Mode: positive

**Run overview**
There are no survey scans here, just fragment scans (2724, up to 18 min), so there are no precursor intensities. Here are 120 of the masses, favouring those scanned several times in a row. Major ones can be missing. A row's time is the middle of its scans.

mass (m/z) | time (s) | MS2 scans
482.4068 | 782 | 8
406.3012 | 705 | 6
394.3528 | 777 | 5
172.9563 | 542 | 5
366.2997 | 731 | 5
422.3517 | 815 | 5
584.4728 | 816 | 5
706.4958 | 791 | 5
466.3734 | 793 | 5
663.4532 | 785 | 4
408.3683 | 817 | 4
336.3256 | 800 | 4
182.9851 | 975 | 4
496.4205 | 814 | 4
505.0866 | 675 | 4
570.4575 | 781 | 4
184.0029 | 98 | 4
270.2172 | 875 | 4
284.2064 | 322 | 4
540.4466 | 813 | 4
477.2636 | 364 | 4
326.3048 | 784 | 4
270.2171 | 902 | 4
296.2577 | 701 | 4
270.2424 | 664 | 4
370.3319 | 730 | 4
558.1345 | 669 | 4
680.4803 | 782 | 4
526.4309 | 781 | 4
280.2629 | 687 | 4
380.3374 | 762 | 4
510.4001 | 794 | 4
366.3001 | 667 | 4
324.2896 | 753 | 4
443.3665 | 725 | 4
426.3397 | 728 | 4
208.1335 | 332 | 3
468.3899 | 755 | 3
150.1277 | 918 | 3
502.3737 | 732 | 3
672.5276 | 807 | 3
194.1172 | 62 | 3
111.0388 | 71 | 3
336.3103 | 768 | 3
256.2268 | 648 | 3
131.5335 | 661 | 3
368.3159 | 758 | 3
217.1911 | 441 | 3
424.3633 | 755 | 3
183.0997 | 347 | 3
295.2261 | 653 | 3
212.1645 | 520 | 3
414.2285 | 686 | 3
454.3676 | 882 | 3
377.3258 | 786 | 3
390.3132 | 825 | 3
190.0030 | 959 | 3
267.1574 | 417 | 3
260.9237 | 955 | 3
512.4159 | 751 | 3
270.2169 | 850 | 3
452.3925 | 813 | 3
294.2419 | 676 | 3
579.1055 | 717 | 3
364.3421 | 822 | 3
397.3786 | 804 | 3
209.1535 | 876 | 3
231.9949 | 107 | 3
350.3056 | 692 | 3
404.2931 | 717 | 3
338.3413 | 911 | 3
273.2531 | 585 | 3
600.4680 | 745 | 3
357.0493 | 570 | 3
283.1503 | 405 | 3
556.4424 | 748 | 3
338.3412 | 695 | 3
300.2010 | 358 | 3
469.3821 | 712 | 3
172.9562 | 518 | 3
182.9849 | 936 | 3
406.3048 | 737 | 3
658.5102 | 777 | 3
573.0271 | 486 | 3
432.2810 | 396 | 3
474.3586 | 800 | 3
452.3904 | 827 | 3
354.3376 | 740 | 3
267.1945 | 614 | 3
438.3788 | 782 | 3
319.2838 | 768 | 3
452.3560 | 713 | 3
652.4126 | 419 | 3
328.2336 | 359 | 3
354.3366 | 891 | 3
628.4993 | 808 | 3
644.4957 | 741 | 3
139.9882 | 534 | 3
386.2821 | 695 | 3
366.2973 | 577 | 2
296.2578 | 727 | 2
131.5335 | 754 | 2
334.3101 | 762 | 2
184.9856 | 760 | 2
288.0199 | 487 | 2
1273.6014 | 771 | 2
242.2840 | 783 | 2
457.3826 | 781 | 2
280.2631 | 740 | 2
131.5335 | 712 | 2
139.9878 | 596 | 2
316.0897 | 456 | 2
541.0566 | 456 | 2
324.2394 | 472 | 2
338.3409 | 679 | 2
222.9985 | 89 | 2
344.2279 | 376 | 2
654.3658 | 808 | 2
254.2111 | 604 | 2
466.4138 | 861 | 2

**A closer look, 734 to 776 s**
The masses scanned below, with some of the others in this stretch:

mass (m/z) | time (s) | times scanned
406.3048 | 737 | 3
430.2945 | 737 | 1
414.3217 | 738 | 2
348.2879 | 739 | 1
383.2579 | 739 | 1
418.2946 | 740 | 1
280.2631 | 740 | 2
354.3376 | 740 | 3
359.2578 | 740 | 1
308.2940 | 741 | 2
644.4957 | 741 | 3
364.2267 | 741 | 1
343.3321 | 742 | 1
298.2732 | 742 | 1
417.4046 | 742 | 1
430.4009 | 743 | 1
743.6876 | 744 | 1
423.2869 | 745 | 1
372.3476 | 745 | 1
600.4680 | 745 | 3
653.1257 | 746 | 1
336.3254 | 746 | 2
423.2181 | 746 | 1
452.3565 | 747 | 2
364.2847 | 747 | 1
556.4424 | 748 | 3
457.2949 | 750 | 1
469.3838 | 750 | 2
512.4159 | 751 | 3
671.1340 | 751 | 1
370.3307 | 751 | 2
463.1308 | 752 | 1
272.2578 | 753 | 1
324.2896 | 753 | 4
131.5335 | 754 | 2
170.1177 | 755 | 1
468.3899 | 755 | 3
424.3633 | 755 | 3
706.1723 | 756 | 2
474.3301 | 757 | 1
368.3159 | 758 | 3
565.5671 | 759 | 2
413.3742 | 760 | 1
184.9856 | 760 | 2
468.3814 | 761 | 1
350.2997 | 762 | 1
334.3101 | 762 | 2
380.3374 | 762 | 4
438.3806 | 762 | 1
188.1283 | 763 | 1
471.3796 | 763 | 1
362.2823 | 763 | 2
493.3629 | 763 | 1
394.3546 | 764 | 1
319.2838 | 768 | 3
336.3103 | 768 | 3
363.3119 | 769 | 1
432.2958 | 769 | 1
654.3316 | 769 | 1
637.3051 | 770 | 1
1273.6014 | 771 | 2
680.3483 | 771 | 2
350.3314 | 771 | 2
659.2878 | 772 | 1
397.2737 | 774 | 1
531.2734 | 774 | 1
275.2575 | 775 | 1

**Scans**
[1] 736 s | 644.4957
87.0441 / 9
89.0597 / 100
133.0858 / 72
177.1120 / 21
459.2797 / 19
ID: C32H70NO11+; most likely C32H66O11 as [M+NH4]+. No structure assigned. Confidence 0.90. Likely class: Organooxygen compounds.
Ranked candidates for C32H66O11 [M+NH4]+: CCCCCCCCCCCCOCCOCCOCCOCCOCCOCCOCCOCCOCCOCCO (37%); CC(C)CC(C)CC(CC(C)C)OCCOCCOCCOCCOCCOCCOCCOCCOCCOCCO (6%); CCCCCCCCCCC(C)OCCOCCOCCOCCOCCOCCOCCOCCOCCOCCO (in silico) (4%); not listed (53%)
Peak assignments: m/z 87.0441 C4H7O2+; m/z 89.0597 C4H9O2+; m/z 133.0858 C6H13O3+; m/z 177.1120 C8H17O4+; m/z 459.2797 C20H43O11+

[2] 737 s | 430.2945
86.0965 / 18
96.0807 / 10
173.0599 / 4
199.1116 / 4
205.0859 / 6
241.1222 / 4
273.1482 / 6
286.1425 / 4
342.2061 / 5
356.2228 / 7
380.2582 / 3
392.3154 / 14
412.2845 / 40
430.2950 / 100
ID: Ion formula C26H40NO4+; adduct and structure open. Confidence 0.99.
Peak assignments: m/z 86.0965 C5H12N+; m/z 96.0807 C6H10N+; m/z 173.0599 C11H9O2+; m/z 199.1116 C14H15O+; m/z 205.0859 C12H13O3+; m/z 241.1222 C16H17O2+; m/z 273.1482 C17H21O3+; m/z 286.1425 C17H20NO3+; m/z 342.2061 C21H28NO3+; m/z 356.2228 C22H30NO3+; m/z 380.2582 C25H34NO2+; m/z 412.2845 C26H38NO3+; m/z 430.2950 C26H40NO4+ precursor

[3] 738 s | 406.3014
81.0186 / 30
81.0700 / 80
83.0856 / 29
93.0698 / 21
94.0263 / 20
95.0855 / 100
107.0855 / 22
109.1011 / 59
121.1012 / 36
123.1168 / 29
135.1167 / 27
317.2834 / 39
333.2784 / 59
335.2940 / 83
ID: Low-mass fragments fit 135.1167 C10H15+, 123.1168 C9H15+, 121.1012 C9H13+, 109.1011 C8H13+, 107.0855 C8H11+, 95.0855 C7H11+, 93.0698 C7H9+, 83.0856 C6H11+, 81.0700 C6H9+.

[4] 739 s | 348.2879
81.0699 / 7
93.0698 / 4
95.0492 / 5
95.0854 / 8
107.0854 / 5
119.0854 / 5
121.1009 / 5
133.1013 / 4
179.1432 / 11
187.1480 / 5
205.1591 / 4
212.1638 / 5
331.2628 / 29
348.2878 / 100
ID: Ion formula C22H38NO2+; adduct and structure open. Confidence 0.99.
Peak assignments: m/z 81.0699 C6H9+; m/z 93.0698 C7H9+; m/z 95.0492 C6H7O+; m/z 95.0854 C7H11+; m/z 107.0854 C8H11+; m/z 119.0854 C9H11+; m/z 121.1009 C9H13+; m/z 133.1013 C10H13+; m/z 179.1432 C12H19O+; m/z 187.1480 C14H19+; m/z 205.1591 C14H21O+; m/z 212.1638 C12H22NO2+; m/z 331.2628 C22H35O2+; m/z 348.2878 C22H38NO2+ precursor

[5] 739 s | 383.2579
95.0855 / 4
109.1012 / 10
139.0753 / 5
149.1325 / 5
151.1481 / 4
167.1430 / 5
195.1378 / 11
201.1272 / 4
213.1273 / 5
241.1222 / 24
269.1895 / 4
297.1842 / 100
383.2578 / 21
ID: Ion formula C25H35O3+; adduct and structure open. Confidence 0.99.
Peak assignments: m/z 95.0855 C7H11+; m/z 109.1012 C8H13+; m/z 139.0753 C8H11O2+; m/z 149.1325 C11H17+; m/z 151.1481 C11H19+; m/z 167.1430 C11H19O+; m/z 195.1378 C12H19O2+; m/z 201.1272 C14H17O+; m/z 213.1273 C15H17O+; m/z 241.1222 C16H17O2+; m/z 269.1895 C19H25O+; m/z 297.1842 C20H25O2+; m/z 383.2578 C25H35O3+ precursor

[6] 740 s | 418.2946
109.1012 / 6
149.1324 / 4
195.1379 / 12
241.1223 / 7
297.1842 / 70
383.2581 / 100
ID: C25H40NO4+; most likely C25H36O4 as [M+NH4]+. No structure assigned. Confidence 0.95.
Peak assignments: m/z 109.1012 C8H13+; m/z 149.1324 C11H17+; m/z 195.1379 C12H19O2+; m/z 383.2581 C25H35O3+

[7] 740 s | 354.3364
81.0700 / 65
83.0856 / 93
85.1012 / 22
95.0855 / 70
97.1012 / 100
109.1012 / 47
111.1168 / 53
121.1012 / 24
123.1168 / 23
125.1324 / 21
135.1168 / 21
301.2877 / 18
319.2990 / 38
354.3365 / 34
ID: Ion formula C22H44NO2+; adduct and structure open. Confidence 0.96.
Peak assignments: m/z 81.0700 C6H9+; m/z 83.0856 C6H11+; m/z 85.1012 C6H13+; m/z 95.0855 C7H11+; m/z 97.1012 C7H13+; m/z 109.1012 C8H13+; m/z 111.1168 C8H15+; m/z 121.1012 C9H13+; m/z 123.1168 C9H15+; m/z 125.1324 C9H17+; m/z 135.1168 C10H15+; m/z 301.2877 C22H37+; m/z 319.2990 C22H39O+; m/z 354.3365 C22H44NO2+ precursor

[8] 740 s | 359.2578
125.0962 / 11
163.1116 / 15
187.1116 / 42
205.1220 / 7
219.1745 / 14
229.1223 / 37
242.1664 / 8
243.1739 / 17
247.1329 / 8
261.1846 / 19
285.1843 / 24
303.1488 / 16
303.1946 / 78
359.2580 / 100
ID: Ion formula C23H35O3+; adduct and structure open. Confidence 1.00. Likely class: Benzene and substituted derivatives.
Peak assignments: m/z 125.0962 C8H13O+; m/z 163.1116 C11H15O+; m/z 187.1116 C13H15O+; m/z 205.1220 C13H17O2+; m/z 219.1745 C15H23O+; m/z 229.1223 C15H17O2+; m/z 242.1664 C17H22O+•; m/z 243.1739 C17H23O+; m/z 247.1329 C15H19O3+; m/z 261.1846 C17H25O2+; m/z 285.1843 C19H25O2+; m/z 303.1946 C19H27O3+; m/z 359.2580 C23H35O3+ precursor

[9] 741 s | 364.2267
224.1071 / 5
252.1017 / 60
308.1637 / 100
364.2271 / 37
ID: C24H30NO2+; most likely C24H29NO2 as [M+H]+. No structure assigned. Confidence 0.86.
Ranked candidates for C24H29NO2 [M+H]+: COc1c(C(C)(C)C)cc(-c2cc3ccccn3c2C=O)cc1C(C)(C)C (7%); CCC(C)c1cc(-c2cc3ccccn3c2C=O)cc(C(C)CC)c1OC (6%); not listed (87%)
Peak assignments: m/z 224.1071 C15H14NO+; m/z 252.1017 C16H14NO2+; m/z 308.1637 C20H22NO2+; m/z 364.2271 C24H30NO2+ precursor

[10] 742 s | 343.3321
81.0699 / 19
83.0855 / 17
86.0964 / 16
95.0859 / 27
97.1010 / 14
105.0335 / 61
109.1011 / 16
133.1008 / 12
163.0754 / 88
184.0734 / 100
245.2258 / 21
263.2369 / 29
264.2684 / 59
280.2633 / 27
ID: Low-mass fragments fit 133.1008 C10H13+, 109.1011 C8H13+, 97.1010 C7H13+, 95.0859 C7H11+, 86.0964 C5H12N+, 83.0855 C6H11+, 81.0699 C6H9+.

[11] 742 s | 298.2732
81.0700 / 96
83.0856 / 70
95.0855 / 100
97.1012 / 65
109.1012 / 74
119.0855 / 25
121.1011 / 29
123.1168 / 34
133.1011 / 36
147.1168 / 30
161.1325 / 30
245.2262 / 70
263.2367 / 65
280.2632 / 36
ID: Ion formula C18H36NO2+; adduct and structure open. Confidence 1.00. Likely class: Fatty Acyls.
Peak assignments: m/z 81.0700 C6H9+; m/z 83.0856 C6H11+; m/z 95.0855 C7H11+; m/z 97.1012 C7H13+; m/z 109.1012 C8H13+; m/z 119.0855 C9H11+; m/z 121.1011 C9H13+; m/z 123.1168 C9H15+; m/z 133.1011 C10H13+; m/z 147.1168 C11H15+; m/z 161.1325 C12H17+; m/z 245.2262 C18H29+; m/z 263.2367 C18H31O+; m/z 280.2632 C18H34NO+

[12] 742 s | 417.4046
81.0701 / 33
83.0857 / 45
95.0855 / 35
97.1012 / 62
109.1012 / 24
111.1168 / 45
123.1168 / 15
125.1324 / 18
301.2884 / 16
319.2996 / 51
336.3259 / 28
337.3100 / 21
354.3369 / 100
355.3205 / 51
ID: Low-mass fragments fit 125.1324 C9H17+, 123.1168 C9H15+, 111.1168 C8H15+, 109.1012 C8H13+, 97.1012 C7H13+, 95.0855 C7H11+, 83.0857 C6H11+, 81.0701 C6H9+.

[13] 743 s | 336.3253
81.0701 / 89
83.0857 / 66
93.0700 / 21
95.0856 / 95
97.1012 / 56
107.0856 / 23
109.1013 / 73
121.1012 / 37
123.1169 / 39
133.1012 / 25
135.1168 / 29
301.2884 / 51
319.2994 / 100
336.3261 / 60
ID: Ion formula C22H42NO+; adduct and structure open. Confidence 0.99.
Peak assignments: m/z 81.0701 C6H9+; m/z 83.0857 C6H11+; m/z 93.0700 C7H9+; m/z 95.0856 C7H11+; m/z 97.1012 C7H13+; m/z 107.0856 C8H11+; m/z 109.1013 C8H13+; m/z 121.1012 C9H13+; m/z 123.1169 C9H15+; m/z 133.1012 C10H13+; m/z 135.1168 C10H15+; m/z 301.2884 C22H37+; m/z 319.2994 C22H39O+; m/z 336.3261 C22H42NO+ precursor

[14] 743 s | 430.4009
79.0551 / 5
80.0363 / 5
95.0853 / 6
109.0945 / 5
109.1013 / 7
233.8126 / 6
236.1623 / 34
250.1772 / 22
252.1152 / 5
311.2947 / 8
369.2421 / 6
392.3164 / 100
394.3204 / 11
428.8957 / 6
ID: Low-mass fragments fit 109.1013 C8H13+, 95.0853 C7H11+.

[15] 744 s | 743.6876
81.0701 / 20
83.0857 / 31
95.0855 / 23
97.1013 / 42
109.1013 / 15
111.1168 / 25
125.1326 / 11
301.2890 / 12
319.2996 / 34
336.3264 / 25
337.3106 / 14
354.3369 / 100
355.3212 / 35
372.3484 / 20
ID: Formula candidates: C44H91N2O6+ 0.70. If C44H91N2O6+: fragment formulas: 372.3484 C22H46NO3+, 355.3212 C22H43O3+, 354.3369 C22H44NO2+, 337.3106 C22H41O2+, 336.3264 C22H42NO+, 319.2996 C22H39O+, 301.2890 C22H37+, 125.1326 C9H17+, 111.1168 C8H15+, 109.1013 C8H13+, 97.1013 C7H13+, 95.0855 C7H11+, 83.0857 C6H11+, 81.0701 C6H9+.

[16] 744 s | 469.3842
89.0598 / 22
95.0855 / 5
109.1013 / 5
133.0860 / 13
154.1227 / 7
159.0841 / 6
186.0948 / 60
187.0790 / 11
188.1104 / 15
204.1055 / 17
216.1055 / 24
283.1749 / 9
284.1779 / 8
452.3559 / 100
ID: Low-mass fragments fit 154.1227 C9H16NO+, 133.0860 C6H13O3+, 109.1013 C8H13+, 89.0598 C4H9O2+.

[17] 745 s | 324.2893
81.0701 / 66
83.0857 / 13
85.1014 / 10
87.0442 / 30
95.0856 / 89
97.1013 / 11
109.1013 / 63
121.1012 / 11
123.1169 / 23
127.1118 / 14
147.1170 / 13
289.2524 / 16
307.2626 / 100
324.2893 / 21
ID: Ion formula C20H38NO2+; adduct and structure open. Confidence 1.00.
Peak assignments: m/z 81.0701 C6H9+; m/z 83.0857 C6H11+; m/z 85.1014 C6H13+; m/z 87.0442 C4H7O2+; m/z 95.0856 C7H11+; m/z 97.1013 C7H13+; m/z 109.1013 C8H13+; m/z 121.1012 C9H13+; m/z 123.1169 C9H15+; m/z 127.1118 C8H15O+; m/z 147.1170 C11H15+; m/z 289.2524 C20H33O+; m/z 307.2626 C20H35O2+; m/z 324.2893 C20H38NO2+ precursor

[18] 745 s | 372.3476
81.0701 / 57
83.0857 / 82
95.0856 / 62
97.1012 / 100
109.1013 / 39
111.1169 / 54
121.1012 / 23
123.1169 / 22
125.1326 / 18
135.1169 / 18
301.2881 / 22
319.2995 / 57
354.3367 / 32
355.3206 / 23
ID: Ion formula C22H46NO3+; adduct and structure open. Confidence 1.00.
Peak assignments: m/z 81.0701 C6H9+; m/z 83.0857 C6H11+; m/z 95.0856 C7H11+; m/z 97.1012 C7H13+; m/z 109.1013 C8H13+; m/z 111.1169 C8H15+; m/z 121.1012 C9H13+; m/z 123.1169 C9H15+; m/z 125.1326 C9H17+; m/z 135.1169 C10H15+; m/z 301.2881 C22H37+; m/z 319.2995 C22H39O+; m/z 354.3367 C22H44NO2+; m/z 355.3206 C22H43O3+

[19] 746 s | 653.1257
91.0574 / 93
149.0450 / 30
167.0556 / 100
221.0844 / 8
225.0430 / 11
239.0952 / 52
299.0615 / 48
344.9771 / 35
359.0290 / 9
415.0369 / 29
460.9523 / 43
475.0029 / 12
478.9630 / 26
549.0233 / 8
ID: Reads as siloxane background ion. Confidence 0.95.

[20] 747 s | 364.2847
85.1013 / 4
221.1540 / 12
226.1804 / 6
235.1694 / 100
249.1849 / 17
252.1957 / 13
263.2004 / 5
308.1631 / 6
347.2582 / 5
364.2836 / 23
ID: Ion formula probably C22H38NO3+. Confidence 0.81.
Peak assignments: m/z 85.1013 C6H13+; m/z 221.1540 C14H21O2+; m/z 226.1804 C13H24NO2+; m/z 235.1694 C15H23O2+; m/z 249.1849 C16H25O2+; m/z 252.1957 C15H26NO2+; m/z 263.2004 C17H27O2+; m/z 347.2582 C22H35O3+; m/z 364.2836 C22H38NO3+ precursor

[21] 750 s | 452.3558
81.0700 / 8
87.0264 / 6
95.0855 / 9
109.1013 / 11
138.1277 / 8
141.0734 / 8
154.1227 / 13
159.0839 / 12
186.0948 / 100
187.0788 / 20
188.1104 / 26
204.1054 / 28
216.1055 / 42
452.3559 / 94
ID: C27H50NO2S+ fits the precursor's mass; [M+H]+ of C27H49NO2S. Structure not assigned.
Peak assignments: m/z 81.0700 C6H9+; m/z 87.0264 C4H7S+; m/z 95.0855 C7H11+; m/z 109.1013 C8H13+; m/z 138.1277 C9H16N+; m/z 141.0734 C8H13S+; m/z 154.1227 C9H16NO+; m/z 159.0839 C8H15OS+; m/z 186.0948 C9H16NOS+; m/z 187.0788 C9H15O2S+; m/z 188.1104 C9H18NOS+; m/z 204.1054 C9H18NO2S+; m/z 216.1055 C10H18NO2S+; m/z 452.3559 C27H50NO2S+ precursor

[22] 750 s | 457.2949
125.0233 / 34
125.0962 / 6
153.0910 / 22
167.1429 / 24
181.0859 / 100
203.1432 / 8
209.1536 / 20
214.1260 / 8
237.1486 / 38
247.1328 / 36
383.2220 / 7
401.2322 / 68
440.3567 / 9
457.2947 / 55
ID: Ion formula C28H41O5+; adduct and structure open. Confidence 0.97.
Peak assignments: m/z 125.0233 C6H5O3+; m/z 125.0962 C8H13O+; m/z 153.0910 C9H13O2+; m/z 167.1429 C11H19O+; m/z 181.0859 C10H13O3+; m/z 203.1432 C14H19O+; m/z 209.1536 C13H21O2+; m/z 237.1486 C14H21O3+; m/z 247.1328 C15H19O3+; m/z 383.2220 C24H31O4+; m/z 401.2322 C24H33O5+; m/z 457.2947 C28H41O5+ precursor

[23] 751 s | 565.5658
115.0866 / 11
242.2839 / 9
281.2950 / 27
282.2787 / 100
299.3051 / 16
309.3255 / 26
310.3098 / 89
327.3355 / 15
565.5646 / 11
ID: [M+H]+ of C36H72N2O2; probably N-[2-(hexadecanoylamino)ethyl]octadecanamide, CCCCCCCCCCCCCCCCCC(=O)NCCNC(=O)CCCCCCCCCCCCCCC or a near isomer. Confidence 0.73. Likely class: Fatty Acyls.
Peak assignments: m/z 115.0866 C5H11N2O+; m/z 242.2839 C16H36N+; m/z 281.2950 C18H37N2+; m/z 282.2787 C18H36NO+; m/z 299.3051 C18H39N2O+; m/z 309.3255 C20H41N2+; m/z 310.3098 C20H40NO+; m/z 327.3355 C20H43N2O+; m/z 565.5646 C36H73N2O2+ precursor

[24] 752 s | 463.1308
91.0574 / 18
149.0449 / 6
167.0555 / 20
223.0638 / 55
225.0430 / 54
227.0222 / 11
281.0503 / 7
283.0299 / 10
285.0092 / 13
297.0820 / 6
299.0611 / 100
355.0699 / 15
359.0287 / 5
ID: Reads as siloxane background ion. Confidence 0.92.

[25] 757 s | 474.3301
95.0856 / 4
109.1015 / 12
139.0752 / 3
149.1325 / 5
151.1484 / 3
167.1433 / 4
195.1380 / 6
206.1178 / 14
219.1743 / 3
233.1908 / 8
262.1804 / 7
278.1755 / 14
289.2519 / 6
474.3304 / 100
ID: Low-mass fragments fit 167.1433 C11H19O+, 151.1484 C11H19+, 149.1325 C11H17+, 109.1015 C8H13+, 95.0856 C7H11+. Formula candidates: C27H44N3O4+ 0.22.

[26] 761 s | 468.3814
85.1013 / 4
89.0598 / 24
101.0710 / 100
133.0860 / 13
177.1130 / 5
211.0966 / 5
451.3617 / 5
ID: Low-mass fragments fit 133.0860 C6H13O3+, 101.0710 C4H9N2O+, 89.0598 C4H9O2+.

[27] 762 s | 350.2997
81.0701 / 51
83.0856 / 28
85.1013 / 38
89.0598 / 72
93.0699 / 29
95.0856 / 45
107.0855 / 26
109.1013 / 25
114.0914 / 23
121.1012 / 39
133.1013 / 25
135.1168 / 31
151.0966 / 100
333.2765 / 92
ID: Low-mass fragments fit 135.1168 C10H15+, 133.1013 C10H13+, 121.1012 C9H13+, 114.0914 C6H12NO+, 109.1013 C8H13+, 107.0855 C8H11+, 95.0856 C7H11+, 93.0699 C7H9+, 89.0598 C4H9O2+, 85.1013 C6H13+, 83.0856 C6H11+, 81.0701 C6H9+. Formula candidates: C17H40N3O4+ 0.13.

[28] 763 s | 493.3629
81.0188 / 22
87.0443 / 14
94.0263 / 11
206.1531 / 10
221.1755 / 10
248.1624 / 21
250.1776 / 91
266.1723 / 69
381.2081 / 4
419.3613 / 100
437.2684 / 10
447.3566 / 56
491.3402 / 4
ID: Losses from the precursor: CH2O2 to 447.3566, C2H2O3 to 419.3613. Low-mass fragments fit 87.0443 C4H7O2+.

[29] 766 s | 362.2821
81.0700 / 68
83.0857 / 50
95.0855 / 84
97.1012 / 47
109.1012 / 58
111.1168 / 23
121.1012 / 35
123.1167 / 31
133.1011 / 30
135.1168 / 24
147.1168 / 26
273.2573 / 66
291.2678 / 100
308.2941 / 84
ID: Low-mass fragments fit 147.1168 C11H15+, 135.1168 C10H15+, 133.1011 C10H13+, 123.1167 C9H15+, 121.1012 C9H13+, 111.1168 C8H15+, 109.1012 C8H13+, 97.1012 C7H13+, 95.0855 C7H11+, 83.0857 C6H11+, 81.0700 C6H9+.

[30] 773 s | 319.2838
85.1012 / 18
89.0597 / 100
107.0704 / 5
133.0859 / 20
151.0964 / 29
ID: Neutral formula C18H38O4 ([M+H]+); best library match Triethylene Glycol Monododecyl Ether, SMILES CCCCCCCCCCCCOCCOCCOCCO. Branching and double-bond position are not determined by this spectrum.
Peak assignments: m/z 85.1012 C6H13+; m/z 107.0704 C4H11O3+; m/z 151.0964 C6H15O4+

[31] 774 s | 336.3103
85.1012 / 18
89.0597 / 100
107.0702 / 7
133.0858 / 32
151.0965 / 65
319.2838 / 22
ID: Comes out with scan 30, and together they fit one molecule, C18H38O4, as [M+H]+ there and [M+NH4]+ here. [M+NH4]+ of C18H38O4; probably Triethylene Glycol Monododecyl Ether, CCCCCCCCCCCCOCCOCCOCCO or a near isomer. Confidence 0.72. Likely class: Organooxygen compounds.
Peak assignments: m/z 85.1012 C6H13+; m/z 107.0702 C4H11O3+; m/z 151.0965 C6H15O4+; m/z 319.2838 C18H39O4+

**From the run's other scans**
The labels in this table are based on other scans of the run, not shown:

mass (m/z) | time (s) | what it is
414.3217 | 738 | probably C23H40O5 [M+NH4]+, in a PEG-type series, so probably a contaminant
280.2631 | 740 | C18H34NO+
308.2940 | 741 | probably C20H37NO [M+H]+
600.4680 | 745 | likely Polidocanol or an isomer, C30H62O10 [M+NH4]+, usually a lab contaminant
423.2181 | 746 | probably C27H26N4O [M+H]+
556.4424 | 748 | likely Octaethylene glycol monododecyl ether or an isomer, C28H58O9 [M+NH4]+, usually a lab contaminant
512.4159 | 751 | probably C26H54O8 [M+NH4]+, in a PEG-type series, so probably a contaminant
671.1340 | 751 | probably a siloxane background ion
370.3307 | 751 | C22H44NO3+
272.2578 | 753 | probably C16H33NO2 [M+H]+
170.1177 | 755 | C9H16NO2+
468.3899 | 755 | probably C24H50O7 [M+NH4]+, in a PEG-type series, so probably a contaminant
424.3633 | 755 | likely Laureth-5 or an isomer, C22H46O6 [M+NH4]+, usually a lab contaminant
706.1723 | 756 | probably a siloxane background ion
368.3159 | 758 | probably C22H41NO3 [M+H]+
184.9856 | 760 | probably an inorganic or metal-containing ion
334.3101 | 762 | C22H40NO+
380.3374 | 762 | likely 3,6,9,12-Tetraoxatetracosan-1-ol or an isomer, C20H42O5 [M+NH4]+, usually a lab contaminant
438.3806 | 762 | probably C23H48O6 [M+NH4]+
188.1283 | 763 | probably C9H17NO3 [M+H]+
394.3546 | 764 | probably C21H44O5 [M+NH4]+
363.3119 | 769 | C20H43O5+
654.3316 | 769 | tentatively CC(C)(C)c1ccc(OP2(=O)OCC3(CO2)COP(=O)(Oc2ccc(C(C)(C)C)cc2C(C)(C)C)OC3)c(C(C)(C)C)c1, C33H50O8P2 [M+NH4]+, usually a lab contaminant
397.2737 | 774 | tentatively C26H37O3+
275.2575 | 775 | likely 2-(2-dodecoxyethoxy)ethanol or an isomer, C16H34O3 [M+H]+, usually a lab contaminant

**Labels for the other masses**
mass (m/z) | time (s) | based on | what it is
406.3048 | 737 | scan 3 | unassigned
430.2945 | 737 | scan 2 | C26H40NO4+
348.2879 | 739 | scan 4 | C22H38NO2+
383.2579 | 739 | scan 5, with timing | probably [M+H-H2O]+ of the molecule that gives 418.2946 (C25H36O4)
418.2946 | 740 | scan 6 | probably C25H36O4 [M+NH4]+
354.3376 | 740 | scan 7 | C22H44NO2+
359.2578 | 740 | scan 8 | C23H35O3+
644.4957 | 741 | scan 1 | probably C32H66O11 [M+NH4]+, in a PEG-type series, so probably a contaminant
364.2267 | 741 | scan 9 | probably C24H29NO2 [M+H]+
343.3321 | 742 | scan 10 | unassigned
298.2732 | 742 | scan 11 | C18H36NO2+
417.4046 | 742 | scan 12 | unassigned
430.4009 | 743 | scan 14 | unassigned
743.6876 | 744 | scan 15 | unassigned
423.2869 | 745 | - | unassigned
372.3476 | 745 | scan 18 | C22H46NO3+
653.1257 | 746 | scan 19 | probably a siloxane background ion
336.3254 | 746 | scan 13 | C22H42NO+
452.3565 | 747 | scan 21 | probably C27H49NO2S [M+H]+
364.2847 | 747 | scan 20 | tentatively C22H38NO3+
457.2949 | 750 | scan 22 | C28H41O5+
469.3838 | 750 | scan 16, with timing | probably [M+NH4]+ of the molecule that gives 452.3565 (C27H49NO2S)
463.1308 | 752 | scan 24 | probably a siloxane background ion
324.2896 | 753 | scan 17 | C20H38NO2+
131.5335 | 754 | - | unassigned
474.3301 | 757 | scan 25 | unassigned
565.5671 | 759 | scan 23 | likely N-[2-(hexadecanoylamino)ethyl]octadecanamide or an isomer, C36H72N2O2 [M+H]+, usually a lab contaminant
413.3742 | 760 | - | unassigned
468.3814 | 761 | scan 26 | unassigned
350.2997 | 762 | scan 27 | unassigned
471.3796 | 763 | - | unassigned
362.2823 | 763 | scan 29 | unassigned
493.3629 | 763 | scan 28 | unassigned
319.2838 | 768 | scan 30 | putatively Triethylene Glycol Monododecyl Ether or an isomer, C18H38O4 [M+H]+, usually a lab contaminant
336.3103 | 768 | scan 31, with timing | probably [M+NH4]+ of the molecule that gives 319.2838 (putatively Triethylene Glycol Monododecyl Ether or an isomer), usually a lab contaminant
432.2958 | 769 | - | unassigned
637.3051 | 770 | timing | probably [M+H]+ of the molecule that gives 654.3316 (C33H50O8P2), usually a lab contaminant
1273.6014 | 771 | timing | probably [2M+H]+ of the molecule that gives 654.3316 (C33H50O8P2), usually a lab contaminant
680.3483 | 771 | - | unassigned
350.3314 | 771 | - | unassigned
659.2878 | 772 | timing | probably [M+Na]+ of the molecule that gives 654.3316 (C33H50O8P2), usually a lab contaminant
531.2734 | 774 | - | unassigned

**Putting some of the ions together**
- At 740 s, 2 masses probably come from one molecule, C25H36O4: 418.2946 [M+NH4]+ and 383.2579 [M+H-H2O]+.
- At 747 s, 2 masses probably come from one molecule, C27H49NO2S: 452.3565 [M+H]+ and 469.3838 [M+NH4]+.
- At 768 s, 2 masses probably come from one molecule, putatively Triethylene Glycol Monododecyl Ether or an isomer (C18H38O4), usually a lab contaminant: 319.2838 [M+H]+ and 336.3103 [M+NH4]+.
- At 769 s, 4 masses probably come from one molecule, tentatively CC(C)(C)c1ccc(OP2(=O)OCC3(CO2)COP(=O)(Oc2ccc(C(C)(C)C)cc2C(C)(C)C)OC3)c(C(C)(C)C)c1 (C33H50O8P2), usually a lab contaminant: 654.3316 [M+NH4]+, 637.3051 [M+H]+, 659.2878 [M+Na]+ and 1273.6014 [2M+H]+.